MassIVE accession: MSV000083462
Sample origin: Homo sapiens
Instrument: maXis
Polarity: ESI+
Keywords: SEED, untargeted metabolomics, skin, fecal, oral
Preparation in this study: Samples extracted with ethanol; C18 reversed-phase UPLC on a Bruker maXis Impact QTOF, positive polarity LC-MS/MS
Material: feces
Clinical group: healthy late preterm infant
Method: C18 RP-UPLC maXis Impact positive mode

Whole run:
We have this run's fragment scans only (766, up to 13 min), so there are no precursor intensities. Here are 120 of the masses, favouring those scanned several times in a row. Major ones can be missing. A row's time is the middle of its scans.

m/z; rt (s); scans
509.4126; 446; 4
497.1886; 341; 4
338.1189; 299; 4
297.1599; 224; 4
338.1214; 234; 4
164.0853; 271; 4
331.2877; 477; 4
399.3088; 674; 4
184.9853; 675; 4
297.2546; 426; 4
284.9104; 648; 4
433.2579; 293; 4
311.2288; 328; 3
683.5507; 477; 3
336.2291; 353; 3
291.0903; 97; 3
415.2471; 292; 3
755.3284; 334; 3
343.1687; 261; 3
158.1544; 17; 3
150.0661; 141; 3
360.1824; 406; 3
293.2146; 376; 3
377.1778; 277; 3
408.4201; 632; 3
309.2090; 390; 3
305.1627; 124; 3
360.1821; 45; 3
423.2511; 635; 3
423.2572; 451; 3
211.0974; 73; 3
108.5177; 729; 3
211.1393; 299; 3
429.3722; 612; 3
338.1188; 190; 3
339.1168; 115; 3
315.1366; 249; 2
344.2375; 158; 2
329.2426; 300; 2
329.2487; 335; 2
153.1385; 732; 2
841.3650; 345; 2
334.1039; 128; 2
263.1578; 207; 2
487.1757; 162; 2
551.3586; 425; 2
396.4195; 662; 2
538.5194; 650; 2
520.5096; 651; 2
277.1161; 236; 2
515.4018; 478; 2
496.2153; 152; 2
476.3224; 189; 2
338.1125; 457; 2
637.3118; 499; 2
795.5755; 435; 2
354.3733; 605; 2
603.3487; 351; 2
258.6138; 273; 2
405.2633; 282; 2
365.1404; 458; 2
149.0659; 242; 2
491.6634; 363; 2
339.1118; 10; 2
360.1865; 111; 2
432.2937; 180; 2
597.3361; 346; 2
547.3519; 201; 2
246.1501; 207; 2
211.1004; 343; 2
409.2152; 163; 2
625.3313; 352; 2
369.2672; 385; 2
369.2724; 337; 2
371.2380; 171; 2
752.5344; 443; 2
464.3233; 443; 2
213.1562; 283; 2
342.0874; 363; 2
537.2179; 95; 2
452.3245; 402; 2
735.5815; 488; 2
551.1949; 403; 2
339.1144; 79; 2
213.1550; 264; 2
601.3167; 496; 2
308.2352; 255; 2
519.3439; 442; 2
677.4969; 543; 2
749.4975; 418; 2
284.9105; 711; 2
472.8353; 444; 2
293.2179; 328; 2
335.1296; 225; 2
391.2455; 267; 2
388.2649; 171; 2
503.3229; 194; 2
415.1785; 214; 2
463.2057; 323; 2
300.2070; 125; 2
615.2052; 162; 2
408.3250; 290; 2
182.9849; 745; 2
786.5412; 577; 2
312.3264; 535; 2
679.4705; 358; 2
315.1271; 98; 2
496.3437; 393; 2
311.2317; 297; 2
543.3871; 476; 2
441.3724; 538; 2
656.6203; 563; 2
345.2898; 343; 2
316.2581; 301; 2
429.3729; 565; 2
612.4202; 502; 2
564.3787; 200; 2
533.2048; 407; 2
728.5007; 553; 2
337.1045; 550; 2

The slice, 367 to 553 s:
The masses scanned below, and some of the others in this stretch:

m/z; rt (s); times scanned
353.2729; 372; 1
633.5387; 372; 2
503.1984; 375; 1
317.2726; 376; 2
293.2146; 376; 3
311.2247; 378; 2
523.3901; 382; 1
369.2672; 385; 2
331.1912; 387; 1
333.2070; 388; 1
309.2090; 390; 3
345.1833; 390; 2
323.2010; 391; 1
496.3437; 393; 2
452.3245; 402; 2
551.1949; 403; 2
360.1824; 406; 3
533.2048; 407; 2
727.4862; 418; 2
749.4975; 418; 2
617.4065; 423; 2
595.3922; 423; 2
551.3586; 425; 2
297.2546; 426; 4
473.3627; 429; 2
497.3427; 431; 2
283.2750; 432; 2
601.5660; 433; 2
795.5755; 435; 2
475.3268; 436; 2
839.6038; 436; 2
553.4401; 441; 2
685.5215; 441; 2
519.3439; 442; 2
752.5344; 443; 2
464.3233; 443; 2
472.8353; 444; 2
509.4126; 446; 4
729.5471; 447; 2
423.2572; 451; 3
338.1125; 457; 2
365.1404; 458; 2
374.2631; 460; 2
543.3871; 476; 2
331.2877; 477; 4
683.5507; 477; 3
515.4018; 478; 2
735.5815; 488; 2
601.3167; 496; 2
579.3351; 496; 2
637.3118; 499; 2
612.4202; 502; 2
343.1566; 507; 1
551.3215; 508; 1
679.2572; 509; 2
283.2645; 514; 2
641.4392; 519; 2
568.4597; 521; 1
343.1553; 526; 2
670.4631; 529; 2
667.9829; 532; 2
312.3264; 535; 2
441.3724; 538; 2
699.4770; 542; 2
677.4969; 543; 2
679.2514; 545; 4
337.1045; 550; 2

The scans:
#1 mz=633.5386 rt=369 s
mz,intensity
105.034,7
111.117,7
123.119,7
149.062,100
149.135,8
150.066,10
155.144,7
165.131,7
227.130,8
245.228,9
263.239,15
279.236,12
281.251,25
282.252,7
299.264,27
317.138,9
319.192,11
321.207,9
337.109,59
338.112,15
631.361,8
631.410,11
Best ion formula, uncertain: C36H73O8+. A better scan would help confirm this.
Peak assignments: 105.034 C7H5O+; 111.117 C8H15+; 123.119 C9H15+; 149.062 C9H9O2+; 155.144 C10H19O+; 227.130 C12H19O4+; 245.228 C18H29+; 263.239 C18H31O+; 279.236 C18H31O2+; 281.251 C18H33O2+; 321.207 C19H29O4+

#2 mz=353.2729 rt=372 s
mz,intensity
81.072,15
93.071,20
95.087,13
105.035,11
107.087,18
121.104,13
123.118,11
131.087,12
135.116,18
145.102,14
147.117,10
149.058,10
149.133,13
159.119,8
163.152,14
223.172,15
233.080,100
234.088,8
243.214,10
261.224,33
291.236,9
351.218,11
C21H37O4+; most likely C21H36O4 as [M+H]+. No structure assigned.
Peak assignments: 81.072 C6H9+; 93.071 C7H9+; 95.087 C7H11+; 105.035 C7H5O+; 107.087 C8H11+; 123.118 C9H15+; 131.087 C10H11+; 135.116 C10H15+; 145.102 C11H13+; 147.117 C11H15+; 149.133 C11H17+; 159.119 C12H15+; 223.172 C14H23O2+; 243.214 C18H27+; 261.224 C18H29O+ loss of C3H8O3; 291.236 C19H31O2+ loss of C2H6O2

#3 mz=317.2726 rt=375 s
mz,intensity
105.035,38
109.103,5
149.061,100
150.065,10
Ion formula C18H37O4+; adduct and structure open. A better scan would help confirm this. Some main peaks are unassigned, so the spectrum may be mixed.

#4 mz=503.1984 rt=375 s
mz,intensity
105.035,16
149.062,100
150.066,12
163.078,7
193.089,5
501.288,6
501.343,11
C26H31O10+; most likely C26H30O10 as [M+H]+. No structure assigned.
Peak assignments: 105.035 C7H5O+; 149.062 C9H9O2+; 193.089 C11H13O3+
Candidates for C26H30O10 [M+H]+, with the chance of each: O=C(CCC(=O)OCCOCCOC(=O)c1ccccc1)OCCOCCOC(=O)c1ccccc1 (in silico) 0.15; none of these 0.85

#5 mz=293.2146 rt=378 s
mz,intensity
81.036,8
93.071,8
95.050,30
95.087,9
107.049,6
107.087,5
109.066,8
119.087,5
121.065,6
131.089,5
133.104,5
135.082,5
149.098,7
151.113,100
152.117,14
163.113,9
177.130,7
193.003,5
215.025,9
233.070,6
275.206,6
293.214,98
Ion formula C18H29O3+; adduct and structure open. A better scan would help confirm this.
Peak assignments: 93.071 C7H9+; 95.050 C6H7O+; 95.087 C7H11+; 107.049 C7H7O+; 107.087 C8H11+; 109.066 C7H9O+; 119.087 C9H11+; 121.065 C8H9O+; 133.104 C10H13+; 135.082 C9H11O+; 149.098 C10H13O+; 151.113 C10H15O+; 163.113 C11H15O+; 177.130 C12H17O+; 293.214 C18H29O3+ precursor
Candidates for C18H28O3 [M+H]+, with the chance of each: FA 18:4+1O, CCC=CCC1C(=O)C=CC1CCCCCCCC(=O)O 0.10; none of these 0.90

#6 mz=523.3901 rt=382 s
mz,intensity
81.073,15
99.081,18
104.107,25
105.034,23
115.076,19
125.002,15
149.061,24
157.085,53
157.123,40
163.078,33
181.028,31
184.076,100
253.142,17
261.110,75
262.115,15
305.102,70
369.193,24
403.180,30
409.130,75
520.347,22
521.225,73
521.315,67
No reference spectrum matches. No formula scored well. Small ions: 104.107 C5H14NO+. Often a marker: 104.107 (choline); isomers are possible.

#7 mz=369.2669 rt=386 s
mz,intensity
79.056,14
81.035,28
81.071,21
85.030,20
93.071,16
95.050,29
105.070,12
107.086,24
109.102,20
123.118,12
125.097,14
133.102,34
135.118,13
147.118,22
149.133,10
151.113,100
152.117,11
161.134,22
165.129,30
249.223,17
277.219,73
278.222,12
Probably MG 18:3;O, C21H36O5, as [M+H]+.
Peak assignments: 79.056 C6H7+; 81.035 C5H5O+; 81.071 C6H9+; 85.030 C4H5O2+; 93.071 C7H9+; 95.050 C6H7O+; 105.070 C8H9+; 107.086 C8H11+; 109.102 C8H13+; 123.118 C9H15+; 125.097 C8H13O+; 133.102 C10H13+; 135.118 C10H15+; 147.118 C11H15+; 149.133 C11H17+; 151.113 C10H15O+; 161.134 C12H17+; 165.129 C11H17O+; 249.223 C17H29O+; 277.219 C18H29O2+ loss of C3H8O3

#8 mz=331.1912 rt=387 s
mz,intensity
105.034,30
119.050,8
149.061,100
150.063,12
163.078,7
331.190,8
[M+Na]+ of C18H28O4; best candidate, uncertain: 2-(2-heptoxyethoxy)ethyl benzoate, CCCCCCCOCCOCCOC(=O)c1ccccc1.
Peak assignments: 105.034 C7H5O+; 119.050 C8H7O+; 149.061 C9H9O2+; 163.078 C10H11O2+; 331.190 C18H28NaO4+ precursor
Candidates for C18H28O4 [M+Na]+, with the chance of each: 2-(2-heptoxyethoxy)ethyl benzoate, CCCCCCCOCCOCCOC(=O)c1ccccc1 0.58; none of these 0.42

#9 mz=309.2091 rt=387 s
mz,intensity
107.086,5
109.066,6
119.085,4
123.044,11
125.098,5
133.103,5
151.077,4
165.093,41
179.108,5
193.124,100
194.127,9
Appears at about the same time as scan 8, and together they fit one molecule, C18H28O4, as [M+Na]+ there and [M+H]+ here. That would make the ion C18H29O4+.
Peak assignments: 107.086 C8H11+; 109.066 C7H9O+; 119.085 C9H11+; 123.044 C7H7O2+; 125.098 C8H13O+; 133.103 C10H13+; 151.077 C9H11O2+; 165.093 C10H13O2+; 179.108 C11H15O2+; 193.124 C12H17O2+

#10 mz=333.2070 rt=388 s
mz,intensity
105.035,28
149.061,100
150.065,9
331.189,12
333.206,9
Best ion formula, uncertain: C18H30NaO4+. This ion alone may not settle the call.
Peak assignments: 105.035 C7H5O+; 149.061 C9H9O2+; 333.206 C18H30NaO4+ precursor

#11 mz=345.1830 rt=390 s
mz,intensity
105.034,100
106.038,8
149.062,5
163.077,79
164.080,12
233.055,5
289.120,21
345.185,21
C15H31NaO5P+; most likely C15H31O5P as [M+Na]+. No structure assigned. Likely class: Organic phosphonic acids and derivatives. A better scan would help confirm this.
Peak assignments: 105.034 C7H5O+; 149.062 C9H9O2+; 163.077 C10H11O2+; 233.055 C7H15NaO5P+; 289.120 C11H23NaO5P+ loss of C4H8; 345.185 C15H31NaO5P+ precursor
Candidates for C15H31O5P [M+Na]+, with the chance of each: butyl 3-dibutoxyphosphorylpropanoate, CCCCOC(=O)CCP(=O)(OCCCC)OCCCC 0.33; butyl 2-dibutoxyphosphorylpropanoate, CCCCOC(=O)C(C)P(=O)(OCCCC)OCCCC 0.05; none of these 0.62

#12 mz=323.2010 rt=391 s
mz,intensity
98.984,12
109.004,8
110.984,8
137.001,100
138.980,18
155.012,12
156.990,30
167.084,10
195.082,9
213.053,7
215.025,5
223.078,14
Comes out with scan 11, and the two masses fit one molecule, C15H31O5P, as [M+Na]+ there and [M+H]+ here. That would make the ion C15H32O5P+.
Peak assignments: 98.984 H4O4P+; 109.004 C2H6O3P+; 110.984 CH4O4P+; 137.001 C3H6O4P+; 138.980 C2H4O5P+; 167.084 C6H16O3P+
Candidates for C15H31O5P [M+H]+, with the chance of each: butyl 3-dibutoxyphosphorylpropanoate, CCCCOC(=O)CCP(=O)(OCCCC)OCCCC 0.35; butyl 2-dibutoxyphosphorylpropanoate, CCCCOC(=O)C(C)P(=O)(OCCCC)OCCCC 0.07; none of these 0.58

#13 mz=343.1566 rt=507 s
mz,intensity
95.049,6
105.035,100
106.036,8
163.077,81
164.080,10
[M+H]+ of C20H22O5; best candidate, uncertain: Di(propylene glycol) dibenzoate, CC(COCC(C)OC(=O)c1ccccc1)OC(=O)c1ccccc1.
Peak assignments: 95.049 C6H7O+; 105.035 C7H5O+; 163.077 C10H11O2+
Candidates for C20H22O5 [M+H]+, with the chance of each: Di(propylene glycol) dibenzoate, CC(COCC(C)OC(=O)c1ccccc1)OC(=O)c1ccccc1 0.60; 2-(2-benzoyloxypropoxy)propyl benzoate, CC(COC(=O)c1ccccc1)OCC(C)OC(=O)c1ccccc1 0.11; 3-(3-benzoyloxypropoxy)propyl benzoate, O=C(OCCCOCCCOC(=O)c1ccccc1)c1ccccc1 0.10; 2-(1-benzoyloxypropan-2-yloxy)propyl benzoate, CC(COC(=O)c1ccccc1)OC(C)COC(=O)c1ccccc1 0.09; none of these 0.10

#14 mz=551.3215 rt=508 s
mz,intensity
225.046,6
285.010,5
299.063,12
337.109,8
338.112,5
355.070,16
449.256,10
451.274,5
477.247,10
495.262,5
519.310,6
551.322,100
Reads as siloxane background ion.

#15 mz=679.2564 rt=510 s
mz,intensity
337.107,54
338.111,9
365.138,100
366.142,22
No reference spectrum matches. Ranked ion formulas (unconfirmed): C33H43O15+, score 0.24; C31H44NaO15+, score 0.10; C28H43N2O17+, score 0.09.

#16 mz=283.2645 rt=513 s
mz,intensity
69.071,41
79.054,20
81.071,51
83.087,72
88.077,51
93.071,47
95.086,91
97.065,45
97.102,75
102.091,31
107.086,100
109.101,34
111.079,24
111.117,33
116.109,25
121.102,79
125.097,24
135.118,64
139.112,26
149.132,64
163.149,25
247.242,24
C18H35O2+; most likely C18H34O2 as [M+H]+. No structure assigned.
Peak assignments: 69.071 C5H9+; 79.054 C6H7+; 81.071 C6H9+; 83.087 C6H11+; 93.071 C7H9+; 95.086 C7H11+; 97.065 C6H9O+; 97.102 C7H13+; 107.086 C8H11+; 109.101 C8H13+; 111.079 C7H11O+; 111.117 C8H15+; 121.102 C9H13+; 125.097 C8H13O+; 135.118 C10H15+; 139.112 C9H15O+; 149.132 C11H17+; 247.242 C18H31+ loss of 2 H2O

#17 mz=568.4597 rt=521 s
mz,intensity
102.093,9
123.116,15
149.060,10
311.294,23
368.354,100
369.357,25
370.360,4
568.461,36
C33H62NO6+; most likely C33H61NO6 as [M+H]+. No structure assigned.
Peak assignments: 102.093 C5H12NO+; 123.116 C9H15+; 149.060 C9H9O2+; 311.294 C20H39O2+; 368.354 C23H46NO2+; 568.461 C33H62NO6+ precursor
Candidates for C33H61NO6 [M+H]+, with the chance of each: CCCCCCCCCCCCCCCCCC(=O)OCCN1C(C)(C)CC(OC(=O)CCC(=O)O)CC1(C)C (in silico) 0.22; none of these 0.78

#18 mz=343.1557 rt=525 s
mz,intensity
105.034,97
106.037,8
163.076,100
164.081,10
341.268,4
[M+H]+ of C20H22O5; best candidate, uncertain: Di(propylene glycol) dibenzoate, CC(COCC(C)OC(=O)c1ccccc1)OC(=O)c1ccccc1.
Peak assignments: 105.034 C7H5O+; 163.076 C10H11O2+
Candidates for C20H22O5 [M+H]+, with the chance of each: Di(propylene glycol) dibenzoate, CC(COCC(C)OC(=O)c1ccccc1)OC(=O)c1ccccc1 0.61; 2-(2-benzoyloxypropoxy)propyl benzoate, CC(COC(=O)c1ccccc1)OCC(C)OC(=O)c1ccccc1 0.11; 3-(3-benzoyloxypropoxy)propyl benzoate, O=C(OCCCOCCCOC(=O)c1ccccc1)c1ccccc1 0.10; 2-(1-benzoyloxypropan-2-yloxy)propyl benzoate, CC(COC(=O)c1ccccc1)OC(C)COC(=O)c1ccccc1 0.09; none of these 0.09

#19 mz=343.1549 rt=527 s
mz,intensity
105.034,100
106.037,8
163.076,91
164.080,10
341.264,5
[M+H]+ of C20H22O5; best candidate, uncertain: Di(propylene glycol) dibenzoate, CC(COCC(C)OC(=O)c1ccccc1)OC(=O)c1ccccc1.
Peak assignments: 105.034 C7H5O+; 163.076 C10H11O2+
Candidates for C20H22O5 [M+H]+, with the chance of each: Di(propylene glycol) dibenzoate, CC(COCC(C)OC(=O)c1ccccc1)OC(=O)c1ccccc1 0.61; 2-(2-benzoyloxypropoxy)propyl benzoate, CC(COC(=O)c1ccccc1)OCC(C)OC(=O)c1ccccc1 0.11; 3-(3-benzoyloxypropoxy)propyl benzoate, O=C(OCCCOCCCOC(=O)c1ccccc1)c1ccccc1 0.10; 2-(1-benzoyloxypropan-2-yloxy)propyl benzoate, CC(COC(=O)c1ccccc1)OC(C)COC(=O)c1ccccc1 0.09; none of these 0.09

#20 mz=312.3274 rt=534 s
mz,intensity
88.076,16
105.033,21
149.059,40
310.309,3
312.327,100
Ion formula C20H42NO+; adduct and structure open. A better scan would help confirm this.

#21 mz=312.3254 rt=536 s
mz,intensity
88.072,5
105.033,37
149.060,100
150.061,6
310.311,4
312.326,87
Best ion formula, uncertain: C20H42NO+. A better scan would help confirm this.

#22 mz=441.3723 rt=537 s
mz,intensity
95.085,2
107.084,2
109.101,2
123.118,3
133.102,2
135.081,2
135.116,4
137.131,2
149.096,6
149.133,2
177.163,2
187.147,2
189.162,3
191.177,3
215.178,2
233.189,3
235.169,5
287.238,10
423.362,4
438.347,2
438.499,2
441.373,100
C30H49O2+; most likely C30H48O2 as [M+H]+. No structure assigned. A better scan would help confirm this.
Peak assignments: 95.085 C7H11+; 107.084 C8H11+; 109.101 C8H13+; 123.118 C9H15+; 133.102 C10H13+; 135.081 C9H11O+; 135.116 C10H15+; 149.096 C10H13O+; 149.133 C11H17+; 177.163 C13H21+; 187.147 C14H19+; 215.178 C16H23+; 233.189 C16H25O+; 235.169 C15H23O2+; 287.238 C20H31O+; 423.362 C30H47O+ loss of H2O; 441.373 C30H49O2+ precursor
Candidates for C30H48O2 [M+H]+, with the chance of each: 11-oxo-alpha-amyrin, CC1CCC2(C)CCC3(C)C(=CC(=O)C4C5(C)CCC(O)C(C)(C)C5CCC43C)C2C1C 0.26; 11-oxo-beta-amyrin, CC1(C)CCC2(C)CCC3(C)C(=CC(=O)C4C5(C)CCC(O)C(C)(C)C5CCC43C)C2C1 0.18; none of these 0.56

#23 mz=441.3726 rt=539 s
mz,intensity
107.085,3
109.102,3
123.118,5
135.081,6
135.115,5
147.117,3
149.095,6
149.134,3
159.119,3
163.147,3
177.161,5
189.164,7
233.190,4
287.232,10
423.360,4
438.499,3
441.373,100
C30H49O2+; most likely C30H48O2 as [M+H]+. No structure assigned.
Peak assignments: 107.085 C8H11+; 109.102 C8H13+; 123.118 C9H15+; 135.081 C9H11O+; 147.117 C11H15+; 149.134 C11H17+; 159.119 C12H15+; 163.147 C12H19+; 189.164 C14H21+; 233.190 C16H25O+; 423.360 C30H47O+ loss of H2O; 441.373 C30H49O2+ precursor

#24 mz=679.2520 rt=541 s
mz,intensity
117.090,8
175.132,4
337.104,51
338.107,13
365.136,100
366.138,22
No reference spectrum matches. Ranked ion formulas (unconfirmed): C40H39O10+, score 0.18.

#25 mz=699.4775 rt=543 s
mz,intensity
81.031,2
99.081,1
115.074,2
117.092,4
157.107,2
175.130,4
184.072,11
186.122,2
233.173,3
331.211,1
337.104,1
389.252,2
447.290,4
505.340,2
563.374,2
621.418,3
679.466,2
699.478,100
Best ion formula, uncertain: C38H69NO8P+. The selected precursor is its M+1 isotope peak.

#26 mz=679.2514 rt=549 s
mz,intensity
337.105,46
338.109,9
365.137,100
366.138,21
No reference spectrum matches. Ranked ion formulas (unconfirmed): C40H39O10+, score 0.15.

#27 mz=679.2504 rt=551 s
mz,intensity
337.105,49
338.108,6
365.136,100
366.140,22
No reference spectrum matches. Ranked ion formulas (unconfirmed): C29H43O18+, score 0.09.

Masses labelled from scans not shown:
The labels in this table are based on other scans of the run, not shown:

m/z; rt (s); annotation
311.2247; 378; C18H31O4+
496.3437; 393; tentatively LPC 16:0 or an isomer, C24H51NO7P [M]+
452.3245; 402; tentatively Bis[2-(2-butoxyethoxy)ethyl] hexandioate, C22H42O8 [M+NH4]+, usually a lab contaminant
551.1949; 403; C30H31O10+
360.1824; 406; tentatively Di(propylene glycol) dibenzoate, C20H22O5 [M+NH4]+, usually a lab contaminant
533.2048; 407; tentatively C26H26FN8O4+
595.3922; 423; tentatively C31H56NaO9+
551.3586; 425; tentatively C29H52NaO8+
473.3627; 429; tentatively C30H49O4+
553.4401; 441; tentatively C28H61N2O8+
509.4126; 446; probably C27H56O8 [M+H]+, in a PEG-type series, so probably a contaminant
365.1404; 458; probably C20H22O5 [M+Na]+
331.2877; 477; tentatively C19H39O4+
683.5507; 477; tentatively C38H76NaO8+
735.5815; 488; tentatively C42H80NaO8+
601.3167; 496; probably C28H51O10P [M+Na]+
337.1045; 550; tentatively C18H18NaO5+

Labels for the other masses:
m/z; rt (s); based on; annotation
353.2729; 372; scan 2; probably C21H36O4 [M+H]+
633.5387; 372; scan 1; tentatively C36H73O8+
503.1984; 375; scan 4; probably C26H30O10 [M+H]+
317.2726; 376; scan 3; probably C18H37O4+ (the spectrum may be mixed)
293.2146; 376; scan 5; probably C18H29O3+
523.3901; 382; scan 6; unassigned
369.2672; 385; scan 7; likely MG 18:3;O, C21H36O5 [M+H]+
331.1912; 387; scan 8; tentatively 2-(2-heptoxyethoxy)ethyl benzoate, C18H28O4 [M+Na]+, usually a lab contaminant
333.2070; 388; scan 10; tentatively C18H30NaO4+
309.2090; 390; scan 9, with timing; probably [M+H]+ of the molecule that gives 331.1912 (tentatively 2-(2-heptoxyethoxy)ethyl benzoate), usually a lab contaminant
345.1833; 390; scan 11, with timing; probably [M+Na]+ of the molecule that gives 323.2010 (C15H31O5P)
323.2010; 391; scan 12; probably C15H31O5P [M+H]+
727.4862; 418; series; probably a PEG-type polymer or detergent, one of a series 44.026 Da apart in neutral mass
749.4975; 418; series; probably a PEG-type polymer or detergent, one of a series 44.026 Da apart in neutral mass
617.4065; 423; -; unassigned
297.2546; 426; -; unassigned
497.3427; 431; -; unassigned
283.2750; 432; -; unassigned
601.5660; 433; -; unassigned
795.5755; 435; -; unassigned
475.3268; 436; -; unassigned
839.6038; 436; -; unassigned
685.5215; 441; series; probably a PEG-type polymer or detergent, one of a series 44.026 Da apart in neutral mass
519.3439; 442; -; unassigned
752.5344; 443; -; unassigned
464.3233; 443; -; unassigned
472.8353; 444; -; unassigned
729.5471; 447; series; probably a PEG-type polymer or detergent, one of a series 44.026 Da apart in neutral mass
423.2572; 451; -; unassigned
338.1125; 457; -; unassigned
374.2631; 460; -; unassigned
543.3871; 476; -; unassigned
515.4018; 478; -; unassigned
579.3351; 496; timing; probably [M+H]+ of the molecule that gives 601.3167 (C28H51O10P)
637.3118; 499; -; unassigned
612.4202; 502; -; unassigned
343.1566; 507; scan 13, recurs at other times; tentatively Di(propylene glycol) dibenzoate, C20H22O5 [M+H]+, usually a lab contaminant (perhaps background, or a peak's tail)
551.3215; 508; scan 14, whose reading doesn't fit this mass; unassigned
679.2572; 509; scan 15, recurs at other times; unassigned (perhaps background, or a peak's tail)
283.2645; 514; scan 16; probably C18H34O2 [M+H]+
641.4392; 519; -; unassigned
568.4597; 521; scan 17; probably C33H61NO6 [M+H]+
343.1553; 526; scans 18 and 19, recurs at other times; tentatively Di(propylene glycol) dibenzoate, C20H22O5 [M+H]+, usually a lab contaminant (perhaps background, or a peak's tail)
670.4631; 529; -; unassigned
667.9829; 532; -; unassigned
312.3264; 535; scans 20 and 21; probably C20H42NO+
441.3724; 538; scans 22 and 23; probably C30H48O2 [M+H]+
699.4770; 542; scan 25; perhaps an isotope peak of C38H69NO8P+
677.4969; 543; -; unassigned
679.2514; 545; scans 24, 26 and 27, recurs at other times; unassigned (perhaps background, or a peak's tail)

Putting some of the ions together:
- At 387 s, 2 masses probably come from one molecule, tentatively 2-(2-heptoxyethoxy)ethyl benzoate (C18H28O4), usually a lab contaminant: 331.1912 [M+Na]+ and 309.2090 [M+H]+.
- At 391 s, 2 masses probably come from one molecule, C15H31O5P: 323.2010 [M+H]+ and 345.1833 [M+Na]+.
- At 496 s, 2 masses probably come from one molecule, C28H51O10P: 601.3167 [M+Na]+ and 579.3351 [M+H]+.